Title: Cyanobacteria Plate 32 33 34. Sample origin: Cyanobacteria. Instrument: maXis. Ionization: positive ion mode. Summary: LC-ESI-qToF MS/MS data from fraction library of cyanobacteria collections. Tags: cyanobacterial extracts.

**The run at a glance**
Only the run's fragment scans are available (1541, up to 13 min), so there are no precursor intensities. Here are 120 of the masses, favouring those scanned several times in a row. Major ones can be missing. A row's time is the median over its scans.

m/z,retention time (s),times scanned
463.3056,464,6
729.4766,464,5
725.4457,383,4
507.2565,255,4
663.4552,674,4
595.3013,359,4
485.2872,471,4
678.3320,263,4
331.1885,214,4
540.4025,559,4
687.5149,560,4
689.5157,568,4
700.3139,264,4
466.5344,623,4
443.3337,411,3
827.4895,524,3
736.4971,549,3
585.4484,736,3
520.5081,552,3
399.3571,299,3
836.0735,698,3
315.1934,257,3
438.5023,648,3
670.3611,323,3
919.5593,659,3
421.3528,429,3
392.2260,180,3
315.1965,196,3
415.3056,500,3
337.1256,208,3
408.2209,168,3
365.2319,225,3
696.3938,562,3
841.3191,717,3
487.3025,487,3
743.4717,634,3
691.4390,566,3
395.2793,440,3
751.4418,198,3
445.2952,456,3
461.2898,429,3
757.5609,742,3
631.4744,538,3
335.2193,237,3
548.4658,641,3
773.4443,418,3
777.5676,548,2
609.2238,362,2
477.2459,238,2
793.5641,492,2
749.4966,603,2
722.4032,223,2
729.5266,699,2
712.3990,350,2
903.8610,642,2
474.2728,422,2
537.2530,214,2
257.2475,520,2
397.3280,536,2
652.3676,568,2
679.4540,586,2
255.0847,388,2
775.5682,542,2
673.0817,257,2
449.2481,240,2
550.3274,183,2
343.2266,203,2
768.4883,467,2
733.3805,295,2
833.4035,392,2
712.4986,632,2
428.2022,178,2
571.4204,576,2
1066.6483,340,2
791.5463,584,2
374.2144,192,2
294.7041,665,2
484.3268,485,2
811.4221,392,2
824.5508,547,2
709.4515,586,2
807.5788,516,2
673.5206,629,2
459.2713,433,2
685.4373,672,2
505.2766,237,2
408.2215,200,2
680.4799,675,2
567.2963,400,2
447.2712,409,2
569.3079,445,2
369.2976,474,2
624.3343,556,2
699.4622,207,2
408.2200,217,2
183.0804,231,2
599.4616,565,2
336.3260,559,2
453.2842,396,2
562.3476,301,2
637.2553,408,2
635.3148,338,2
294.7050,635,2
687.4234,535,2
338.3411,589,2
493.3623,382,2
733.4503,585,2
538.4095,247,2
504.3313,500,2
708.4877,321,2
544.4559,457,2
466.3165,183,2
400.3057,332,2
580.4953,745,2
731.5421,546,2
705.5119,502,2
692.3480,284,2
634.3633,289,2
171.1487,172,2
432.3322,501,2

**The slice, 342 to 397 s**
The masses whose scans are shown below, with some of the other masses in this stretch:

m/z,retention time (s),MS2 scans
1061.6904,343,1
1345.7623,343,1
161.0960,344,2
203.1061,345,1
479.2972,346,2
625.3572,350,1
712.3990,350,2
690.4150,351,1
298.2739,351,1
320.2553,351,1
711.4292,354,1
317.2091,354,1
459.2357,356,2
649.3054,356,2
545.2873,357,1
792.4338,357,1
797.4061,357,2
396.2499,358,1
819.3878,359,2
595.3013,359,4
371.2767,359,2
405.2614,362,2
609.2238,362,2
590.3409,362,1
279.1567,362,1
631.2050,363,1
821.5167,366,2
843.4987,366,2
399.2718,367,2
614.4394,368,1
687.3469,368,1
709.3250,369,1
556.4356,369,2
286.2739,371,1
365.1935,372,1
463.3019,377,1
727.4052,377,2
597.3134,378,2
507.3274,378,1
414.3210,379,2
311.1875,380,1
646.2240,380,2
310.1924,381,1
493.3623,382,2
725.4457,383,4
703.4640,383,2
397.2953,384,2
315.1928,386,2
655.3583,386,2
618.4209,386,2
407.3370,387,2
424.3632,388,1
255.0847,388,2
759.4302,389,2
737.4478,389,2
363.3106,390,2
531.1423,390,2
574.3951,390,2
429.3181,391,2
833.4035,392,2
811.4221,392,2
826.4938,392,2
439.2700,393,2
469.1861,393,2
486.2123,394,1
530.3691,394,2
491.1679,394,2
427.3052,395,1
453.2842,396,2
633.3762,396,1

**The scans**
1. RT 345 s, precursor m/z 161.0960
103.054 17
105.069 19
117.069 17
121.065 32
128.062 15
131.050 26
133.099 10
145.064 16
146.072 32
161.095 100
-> The ion is C11H13O+.

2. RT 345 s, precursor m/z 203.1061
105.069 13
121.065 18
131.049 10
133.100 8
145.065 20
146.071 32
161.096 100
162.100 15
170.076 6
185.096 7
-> The ion is C13H15O2+.

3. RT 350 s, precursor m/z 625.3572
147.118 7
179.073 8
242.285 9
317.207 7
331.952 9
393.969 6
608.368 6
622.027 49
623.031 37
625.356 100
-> Small ions: 147.118 C11H15+.

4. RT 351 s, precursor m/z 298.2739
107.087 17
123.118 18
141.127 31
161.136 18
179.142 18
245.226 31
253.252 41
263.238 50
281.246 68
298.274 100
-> The ion is C18H36NO2+.

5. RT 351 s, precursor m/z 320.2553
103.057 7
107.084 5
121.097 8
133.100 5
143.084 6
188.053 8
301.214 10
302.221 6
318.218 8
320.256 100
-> Ion formula probably C18H35NNaO2+. This ion alone may not settle the call.

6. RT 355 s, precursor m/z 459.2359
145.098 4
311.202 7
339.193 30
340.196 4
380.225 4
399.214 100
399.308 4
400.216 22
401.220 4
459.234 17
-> Likely formula C24H36O7 ([M+Na]+, ion C24H36NaO7+).

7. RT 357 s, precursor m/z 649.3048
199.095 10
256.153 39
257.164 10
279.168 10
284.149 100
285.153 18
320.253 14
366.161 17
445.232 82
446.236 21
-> Likely formula C35H44N4O6S ([M+H]+, ion C35H45N4O6S+). Class: Carboxylic acids and derivatives.

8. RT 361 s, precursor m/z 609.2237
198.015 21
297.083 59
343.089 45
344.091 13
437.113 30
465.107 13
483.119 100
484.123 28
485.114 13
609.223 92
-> [M+H]+ of C28H40N4O5S3; a weak lead is CCCCCCCC(=O)SCCC=CC1CC(=O)NCc2nc(cs2)C2=NC(CS2)C(=O)NC(C(C)C)C(=O)O1 or something close to it. Class: Peptidomimetics.
Ranked candidates for C28H40N4O5S3 [M+H]+:
  CCCCCCCC(=O)SCCC=CC1CC(=O)NCc2nc(cs2)C2=NC(CS2)C(=O)NC(C(C)C)C(=O)O1 (0.31)
  CCCCCCCC(=O)SCC=CC1CC(=O)NCc2nc(cs2)C2=NC(C)(CS2)C(=O)NC(C(C)C)C(=O)O1 (0.05)
  not listed (0.64)

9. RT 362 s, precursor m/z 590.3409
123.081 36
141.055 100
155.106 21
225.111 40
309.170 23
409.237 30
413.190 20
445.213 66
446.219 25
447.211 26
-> Small ions: 123.081 C8H11O+.

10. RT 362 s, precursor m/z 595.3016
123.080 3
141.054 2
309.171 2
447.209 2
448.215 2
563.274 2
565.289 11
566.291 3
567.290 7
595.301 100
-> Mass differences fit CH2O to 565.289, CH4O to 563.274.

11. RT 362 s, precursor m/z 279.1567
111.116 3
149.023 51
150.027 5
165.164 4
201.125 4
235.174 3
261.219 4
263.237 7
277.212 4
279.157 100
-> Ion formula probably C14H24NaO4+.

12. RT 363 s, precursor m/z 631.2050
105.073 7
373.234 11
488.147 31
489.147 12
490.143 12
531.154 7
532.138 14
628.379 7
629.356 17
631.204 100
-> Elutes with scan 8, and together they fit one molecule, C28H40N4O5S3, as [M+H]+ there and [M+Na]+ here. That would make the ion C28H40N4NaO5S3+.

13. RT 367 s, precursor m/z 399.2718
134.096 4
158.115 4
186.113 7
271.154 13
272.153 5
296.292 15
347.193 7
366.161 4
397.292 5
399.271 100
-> Small ions: 134.096 C9H12N+.

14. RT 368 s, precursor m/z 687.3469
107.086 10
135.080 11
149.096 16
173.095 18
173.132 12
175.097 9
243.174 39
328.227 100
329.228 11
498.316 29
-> Small ions: 173.132 C13H17+, 107.086 C8H11+.

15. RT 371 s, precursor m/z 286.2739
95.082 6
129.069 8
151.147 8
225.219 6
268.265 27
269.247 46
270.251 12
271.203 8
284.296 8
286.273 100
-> Mass differences fit NH3 to 269.247.

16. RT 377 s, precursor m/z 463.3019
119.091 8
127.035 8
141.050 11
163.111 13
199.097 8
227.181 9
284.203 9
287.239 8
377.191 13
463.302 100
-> Ion formula probably C25H44NaO6+. This scan alone may not settle the call.

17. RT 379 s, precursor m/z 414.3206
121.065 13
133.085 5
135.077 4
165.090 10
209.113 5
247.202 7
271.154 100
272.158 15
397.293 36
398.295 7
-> [M+NH4]+ of C23H40O5; a weak lead is CCCCCCC(C)(C)c1ccc(OCCOCCOCCOCCO)cc1 or something close to it.
Ranked candidates for C23H40O5 [M+NH4]+:
  CCCCCCC(C)(C)c1ccc(OCCOCCOCCOCCO)cc1 (0.41)
  not listed (0.59)

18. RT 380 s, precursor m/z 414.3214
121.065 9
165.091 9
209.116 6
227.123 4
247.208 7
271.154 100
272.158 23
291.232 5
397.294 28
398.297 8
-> [M+NH4]+ of C23H40O5; a weak lead is CCCCCCC(C)(C)c1ccc(OCCOCCOCCOCCO)cc1 or something close to it.
Ranked candidates for C23H40O5 [M+NH4]+:
  CCCCCCC(C)(C)c1ccc(OCCOCCOCCOCCO)cc1 (0.41)
  not listed (0.59)

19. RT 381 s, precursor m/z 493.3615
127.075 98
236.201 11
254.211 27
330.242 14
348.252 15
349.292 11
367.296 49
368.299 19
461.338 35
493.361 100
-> Likely formula C28H48N2O5 ([M+H]+, ion C28H49N2O5+).

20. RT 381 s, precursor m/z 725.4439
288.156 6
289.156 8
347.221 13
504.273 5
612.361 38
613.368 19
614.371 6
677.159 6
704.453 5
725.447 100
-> [M+Na]+ of C38H62N4O8; a weak lead is C#CCCCC1OC(=O)C(C(C)CC)N(C)C(=O)C2CCCN2C(=O)C(C(C)C)OC(=O)C(C(C)CC)N(C)C(=O)C(C(C)C)NC(=O)C1C or something close to it. This scan alone may not settle the call.
Ranked candidates for C38H62N4O8 [M+Na]+:
  C#CCCCC1OC(=O)C(C(C)CC)N(C)C(=O)C2CCCN2C(=O)C(C(C)C)OC(=O)C(C(C)CC)N(C)C(=O)C(C(C)C)NC(=O)C1C (0.19)
  not listed (0.81)

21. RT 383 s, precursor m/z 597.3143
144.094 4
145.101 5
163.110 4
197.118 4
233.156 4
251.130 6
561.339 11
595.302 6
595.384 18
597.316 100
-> Mass differences fit HCl to 561.339. Small ions: 145.101 C11H13+.

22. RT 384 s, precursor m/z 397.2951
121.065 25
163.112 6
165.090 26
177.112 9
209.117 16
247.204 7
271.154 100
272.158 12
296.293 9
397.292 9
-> [M+H]+ of C23H40O5; a weak lead is CCCCCCC(C)(C)c1ccc(OCCOCCOCCOCCO)cc1 or something close to it.
Ranked candidates for C23H40O5 [M+H]+:
  CCCCCCC(C)(C)c1ccc(OCCOCCOCCOCCO)cc1 (0.38)
  CCCC(C)(CC(C)C)c1ccc(OCCOCCOCCOCCO)cc1 (0.05)
  CCC(C)CCC(CC)c1ccc(OCCOCCOCCOCCO)cc1 (0.04)
  not listed (0.53)

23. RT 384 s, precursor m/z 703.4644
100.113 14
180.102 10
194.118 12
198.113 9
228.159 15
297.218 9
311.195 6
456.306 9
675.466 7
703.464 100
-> Appears at about the same time as scan 20, and together they fit one molecule, C38H62N4O8, as [M+Na]+ there and [M+H]+ here. [M+H]+ of C38H62N4O8; a weak lead is C#CCCCC1OC(=O)C(C(C)CC)N(C)C(=O)C2CCCN2C(=O)C(C(C)C)OC(=O)C(C(C)CC)N(C)C(=O)C(C(C)C)NC(=O)C1C or something close to it. Class: Peptidomimetics.

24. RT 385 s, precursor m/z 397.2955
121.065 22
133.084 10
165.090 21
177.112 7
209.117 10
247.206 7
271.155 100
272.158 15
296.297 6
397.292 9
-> [M+H]+ of C23H40O5; a weak lead is CCCCCCC(C)(C)c1ccc(OCCOCCOCCOCCO)cc1 or something close to it.
Ranked candidates for C23H40O5 [M+H]+:
  CCCCCCC(C)(C)c1ccc(OCCOCCOCCOCCO)cc1 (0.38)
  CCCC(C)(CC(C)C)c1ccc(OCCOCCOCCOCCO)cc1 (0.05)
  CCC(C)CCC(CC)c1ccc(OCCOCCOCCOCCO)cc1 (0.04)
  not listed (0.53)

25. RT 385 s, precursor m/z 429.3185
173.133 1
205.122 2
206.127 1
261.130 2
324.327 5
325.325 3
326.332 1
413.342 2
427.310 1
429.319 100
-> The ion is C22H46NaO6+. This ion alone may not settle the call.

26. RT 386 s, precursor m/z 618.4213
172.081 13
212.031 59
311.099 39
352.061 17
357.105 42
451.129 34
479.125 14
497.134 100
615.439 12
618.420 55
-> Ion formula probably C32H60NO10+. This scan alone may not settle the call. Much of the strong signal is not assigned to this ion.

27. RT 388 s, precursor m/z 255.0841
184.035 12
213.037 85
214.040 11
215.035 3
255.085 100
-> [M+H]+ of C16H14OS, probably 2-Isopropylthioxanthone, CC(C)c1ccc2sc3ccccc3c(=O)c2c1. Class: Benzothiophenes.
Ranked candidates for C16H14OS [M+H]+:
  2-Isopropylthioxanthone, CC(C)c1ccc2sc3ccccc3c(=O)c2c1 (0.80)
  not listed (0.20)

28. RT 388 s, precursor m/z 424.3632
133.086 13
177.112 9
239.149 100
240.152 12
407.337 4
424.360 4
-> Likely Laureth-5, CCCCCCCCCCCCOCCOCCOCCOCCOCCO or a close isomer (C22H46O6, [M+NH4]+). Class: Organooxygen compounds.
Ranked candidates for C22H46O6 [M+NH4]+:
  Laureth-5, CCCCCCCCCCCCOCCOCCOCCOCCOCCO (0.42)
  CCCCCCCCCCC(C)OCCOCCOCCOCCOCCO (0.19)
  not listed (0.39)

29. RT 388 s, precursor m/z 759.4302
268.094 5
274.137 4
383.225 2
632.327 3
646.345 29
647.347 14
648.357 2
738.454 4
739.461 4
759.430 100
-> [M+Na]+ of C41H60N4O8; a weak lead is hantupeptin A, C#CCCCC1OC(=O)C(C(C)C)N(C)C(=O)C2CCCN2C(=O)C(Cc2ccccc2)OC(=O)C(C(C)CC)N(C)C(=O)C(C(C)C)NC(=O)C1C or something close to it.
Ranked candidates for C41H60N4O8 [M+Na]+:
  hantupeptin A, C#CCCCC1OC(=O)C(C(C)C)N(C)C(=O)C2CCCN2C(=O)C(Cc2ccccc2)OC(=O)C(C(C)CC)N(C)C(=O)C(C(C)C)NC(=O)C1C (0.35)
  Tiahuramide A, C#CCCCC1OC(=O)C(C(C)CC)N(C)C(=O)C2CCCN2C(=O)C(Cc2ccccc2)OC(=O)C(C(C)C)N(C)C(=O)C(C(C)C)N=C(O)C1C (0.08)
  not listed (0.57)

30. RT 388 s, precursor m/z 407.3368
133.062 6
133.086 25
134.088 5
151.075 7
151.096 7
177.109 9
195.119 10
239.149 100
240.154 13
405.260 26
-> Comes out with scan 28, and together they fit one molecule, C22H46O6, as [M+NH4]+ there and [M+H]+ here. So this ion is probably C22H47O6+.

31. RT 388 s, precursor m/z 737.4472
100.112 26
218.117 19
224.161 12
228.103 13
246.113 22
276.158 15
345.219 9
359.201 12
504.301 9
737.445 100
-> Elutes with scan 29, and the two masses fit one molecule, C41H60N4O8, as [M+Na]+ there and [M+H]+ here. So this ion is probably C41H61N4O8+.
Ranked candidates for C41H60N4O8 [M+H]+:
  hantupeptin A, C#CCCCC1OC(=O)C(C(C)C)N(C)C(=O)C2CCCN2C(=O)C(Cc2ccccc2)OC(=O)C(C(C)CC)N(C)C(=O)C(C(C)C)NC(=O)C1C (0.38)
  Tiahuramide A, C#CCCCC1OC(=O)C(C(C)CC)N(C)C(=O)C2CCCN2C(=O)C(Cc2ccccc2)OC(=O)C(C(C)C)N(C)C(=O)C(C(C)C)N=C(O)C1C (0.06)
  not listed (0.56)

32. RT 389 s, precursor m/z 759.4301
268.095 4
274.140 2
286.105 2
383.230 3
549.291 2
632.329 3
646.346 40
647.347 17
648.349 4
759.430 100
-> [M+Na]+ of C41H60N4O8; a weak lead is hantupeptin A, C#CCCCC1OC(=O)C(C(C)C)N(C)C(=O)C2CCCN2C(=O)C(Cc2ccccc2)OC(=O)C(C(C)CC)N(C)C(=O)C(C(C)C)NC(=O)C1C or something close to it. Class: Peptidomimetics.
Ranked candidates for C41H60N4O8 [M+Na]+:
  hantupeptin A, C#CCCCC1OC(=O)C(C(C)C)N(C)C(=O)C2CCCN2C(=O)C(Cc2ccccc2)OC(=O)C(C(C)CC)N(C)C(=O)C(C(C)C)NC(=O)C1C (0.35)
  Tiahuramide A, C#CCCCC1OC(=O)C(C(C)CC)N(C)C(=O)C2CCCN2C(=O)C(Cc2ccccc2)OC(=O)C(C(C)C)N(C)C(=O)C(C(C)C)N=C(O)C1C (0.08)
  not listed (0.57)

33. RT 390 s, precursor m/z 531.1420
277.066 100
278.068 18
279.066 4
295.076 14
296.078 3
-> Elutes with scan 27, and together they fit one molecule, C16H14OS, as [M+H]+ there and [2M+Na]+ here. [2M+Na]+ of C16H14OS, probably 2-Isopropylthioxanthone, CC(C)c1ccc2sc3ccccc3c(=O)c2c1. This ion alone may not settle the call.

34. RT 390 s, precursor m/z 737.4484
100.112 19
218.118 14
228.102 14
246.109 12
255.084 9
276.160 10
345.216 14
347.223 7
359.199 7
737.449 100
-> Elutes with scan 29, and the two masses fit one molecule, C41H60N4O8, as [M+Na]+ there and [M+H]+ here. That would make the ion C41H61N4O8+.
Ranked candidates for C41H60N4O8 [M+H]+:
  hantupeptin A, C#CCCCC1OC(=O)C(C(C)C)N(C)C(=O)C2CCCN2C(=O)C(Cc2ccccc2)OC(=O)C(C(C)CC)N(C)C(=O)C(C(C)C)NC(=O)C1C (0.38)
  Tiahuramide A, C#CCCCC1OC(=O)C(C(C)CC)N(C)C(=O)C2CCCN2C(=O)C(Cc2ccccc2)OC(=O)C(C(C)C)N(C)C(=O)C(C(C)C)N=C(O)C1C (0.08)
  not listed (0.54)

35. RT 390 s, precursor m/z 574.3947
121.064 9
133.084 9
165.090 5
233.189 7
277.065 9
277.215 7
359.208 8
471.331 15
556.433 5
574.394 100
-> Unassigned.

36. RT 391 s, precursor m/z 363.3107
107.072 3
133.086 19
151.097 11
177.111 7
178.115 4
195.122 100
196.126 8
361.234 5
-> [M+H]+ of C20H42O5; a weak lead is 3,6,9,12-Tetraoxatetracosan-1-ol, CCCCCCCCCCCCOCCOCCOCCOCCO or something close to it.

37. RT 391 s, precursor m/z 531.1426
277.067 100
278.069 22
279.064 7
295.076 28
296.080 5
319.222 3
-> Comes out with scan 27, and together they fit one molecule, C16H14OS, as [M+H]+ there and [2M+Na]+ here. [2M+Na]+ of C16H14OS, probably 2-Isopropylthioxanthone, CC(C)c1ccc2sc3ccccc3c(=O)c2c1. This ion alone may not settle the call.

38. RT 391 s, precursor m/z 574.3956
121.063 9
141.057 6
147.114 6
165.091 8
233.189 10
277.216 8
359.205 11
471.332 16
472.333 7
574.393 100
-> Unknown.

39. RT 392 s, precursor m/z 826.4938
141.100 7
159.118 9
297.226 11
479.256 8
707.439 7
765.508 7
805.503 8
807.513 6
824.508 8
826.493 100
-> Likely formula C42H69N5O10 ([M+Na]+, ion C42H69N5NaO10+). This ion alone may not settle the call.

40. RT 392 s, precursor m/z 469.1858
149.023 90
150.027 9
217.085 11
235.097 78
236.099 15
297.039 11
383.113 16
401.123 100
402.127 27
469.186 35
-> Ion formula probably C26H29O8+.

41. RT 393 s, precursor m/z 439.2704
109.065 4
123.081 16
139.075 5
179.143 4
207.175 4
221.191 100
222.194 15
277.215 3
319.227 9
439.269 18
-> Ion formula probably C24H39O7+.

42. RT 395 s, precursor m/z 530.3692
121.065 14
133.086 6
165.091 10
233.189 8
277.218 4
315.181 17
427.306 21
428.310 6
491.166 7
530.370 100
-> Small ions: 121.065 C8H9O+.

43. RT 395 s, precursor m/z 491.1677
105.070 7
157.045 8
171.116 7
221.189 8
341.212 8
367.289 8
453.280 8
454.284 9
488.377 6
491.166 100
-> Ion formula probably C26H28NaO8+. This ion alone may not settle the call.

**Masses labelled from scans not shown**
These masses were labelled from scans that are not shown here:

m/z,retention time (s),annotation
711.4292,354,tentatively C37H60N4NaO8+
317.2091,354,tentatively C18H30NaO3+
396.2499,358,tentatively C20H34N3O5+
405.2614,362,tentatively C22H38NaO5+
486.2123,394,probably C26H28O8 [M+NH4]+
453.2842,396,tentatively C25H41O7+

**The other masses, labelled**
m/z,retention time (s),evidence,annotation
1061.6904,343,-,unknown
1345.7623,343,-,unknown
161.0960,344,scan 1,C11H13O+
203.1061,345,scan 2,C13H15O2+
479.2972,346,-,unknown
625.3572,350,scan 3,unknown
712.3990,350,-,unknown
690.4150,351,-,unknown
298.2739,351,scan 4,C18H36NO2+
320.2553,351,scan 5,tentatively C18H35NNaO2+
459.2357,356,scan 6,probably C24H36O7 [M+Na]+
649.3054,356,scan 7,probably C35H44N4O6S [M+H]+
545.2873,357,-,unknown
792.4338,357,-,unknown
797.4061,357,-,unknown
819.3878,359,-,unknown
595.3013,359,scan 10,unknown
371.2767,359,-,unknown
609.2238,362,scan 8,"tentatively CCCCCCCC(=O)SCCC=CC1CC(=O)NCc2nc(cs2)C2=NC(CS2)C(=O)NC(C(C)C)C(=O)O1 or an isomer, C28H40N4O5S3 [M+H]+"
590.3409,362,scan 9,unknown
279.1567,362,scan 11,tentatively C14H24NaO4+
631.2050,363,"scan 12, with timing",probably [M+Na]+ of the molecule that gives 609.2238 (C28H40N4O5S3)
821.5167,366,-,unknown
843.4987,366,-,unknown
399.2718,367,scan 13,unknown
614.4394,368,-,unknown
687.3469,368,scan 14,unknown
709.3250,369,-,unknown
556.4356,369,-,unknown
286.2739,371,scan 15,unknown
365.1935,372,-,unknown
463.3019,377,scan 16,tentatively C25H44NaO6+
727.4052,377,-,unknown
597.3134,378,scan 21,unknown
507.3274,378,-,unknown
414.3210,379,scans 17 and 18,"tentatively CCCCCCC(C)(C)c1ccc(OCCOCCOCCOCCO)cc1 or an isomer, C23H40O5 [M+NH4]+, usually a lab contaminant"
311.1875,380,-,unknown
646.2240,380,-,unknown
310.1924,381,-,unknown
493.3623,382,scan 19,probably C28H48N2O5 [M+H]+
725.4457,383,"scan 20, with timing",probably [M+Na]+ of the molecule that gives 703.4640 (C38H62N4O8)
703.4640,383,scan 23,"tentatively C#CCCCC1OC(=O)C(C(C)CC)N(C)C(=O)C2CCCN2C(=O)C(C(C)C)OC(=O)C(C(C)CC)N(C)C(=O)C(C(C)C)NC(=O)C1C or an isomer, C38H62N4O8 [M+H]+"
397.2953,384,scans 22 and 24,"tentatively CCCCCCC(C)(C)c1ccc(OCCOCCOCCOCCO)cc1 or an isomer, C23H40O5 [M+H]+, usually a lab contaminant"
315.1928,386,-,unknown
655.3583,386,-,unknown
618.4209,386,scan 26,tentatively C32H60NO10+ (the spectrum may be mixed)
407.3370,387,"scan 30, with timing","probably [M+H]+ of the molecule that gives 424.3632 (likely Laureth-5 or an isomer), usually a lab contaminant"
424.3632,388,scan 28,"likely Laureth-5 or an isomer, C22H46O6 [M+NH4]+, usually a lab contaminant"
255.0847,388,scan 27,"likely 2-Isopropylthioxanthone, C16H14OS [M+H]+, usually a lab contaminant"
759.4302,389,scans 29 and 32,"tentatively hantupeptin A or an isomer, C41H60N4O8 [M+Na]+"
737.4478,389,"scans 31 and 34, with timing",probably [M+H]+ of the molecule that gives 759.4302 (tentatively hantupeptin A or an isomer)
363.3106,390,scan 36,"tentatively 3,6,9,12-Tetraoxatetracosan-1-ol or an isomer, C20H42O5 [M+H]+, usually a lab contaminant"
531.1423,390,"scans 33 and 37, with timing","probably [2M+Na]+ of the molecule that gives 255.0847 (likely 2-Isopropylthioxanthone), usually a lab contaminant"
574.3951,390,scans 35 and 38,unknown
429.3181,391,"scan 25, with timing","probably [M+Na]+ of the molecule that gives 424.3632 (likely Laureth-5 or an isomer), usually a lab contaminant"
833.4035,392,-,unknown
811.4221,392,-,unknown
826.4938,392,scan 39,probably C42H69N5O10 [M+Na]+
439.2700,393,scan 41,tentatively C24H39O7+
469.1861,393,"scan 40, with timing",probably [M+H]+ of the molecule that gives 486.2123 (C26H28O8)
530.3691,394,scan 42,unknown
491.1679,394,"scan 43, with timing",probably [M+Na]+ of the molecule that gives 486.2123 (C26H28O8)
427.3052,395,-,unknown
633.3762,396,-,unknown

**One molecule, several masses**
- At 362 s, 2 masses probably come from one molecule, tentatively CCCCCCCC(=O)SCCC=CC1CC(=O)NCc2nc(cs2)C2=NC(CS2)C(=O)NC(C(C)C)C(=O)O1 or an isomer (C28H40N4O5S3): 609.2238 [M+H]+ and 631.2050 [M+Na]+.
- At 383 s, 2 masses probably come from one molecule, tentatively C#CCCCC1OC(=O)C(C(C)CC)N(C)C(=O)C2CCCN2C(=O)C(C(C)C)OC(=O)C(C(C)CC)N(C)C(=O)C(C(C)C)NC(=O)C1C or an isomer (C38H62N4O8): 703.4640 [M+H]+ and 725.4457 [M+Na]+.
- At 388 s, 3 masses probably come from one molecule, likely Laureth-5 or an isomer (C22H46O6), usually a lab contaminant: 424.3632 [M+NH4]+, 407.3370 [M+H]+ and 429.3181 [M+Na]+.
- At 388 s, 2 masses probably come from one molecule, likely 2-Isopropylthioxanthone (C16H14OS), usually a lab contaminant: 255.0847 [M+H]+ and 531.1423 [2M+Na]+.
- At 389 s, 2 masses probably come from one molecule, tentatively hantupeptin A or an isomer (C41H60N4O8): 759.4302 [M+Na]+ and 737.4478 [M+H]+.
- At 394 s, 3 masses probably come from one molecule, C26H28O8: 486.2123 [M+NH4]+, 469.1861 [M+H]+ and 491.1679 [M+Na]+.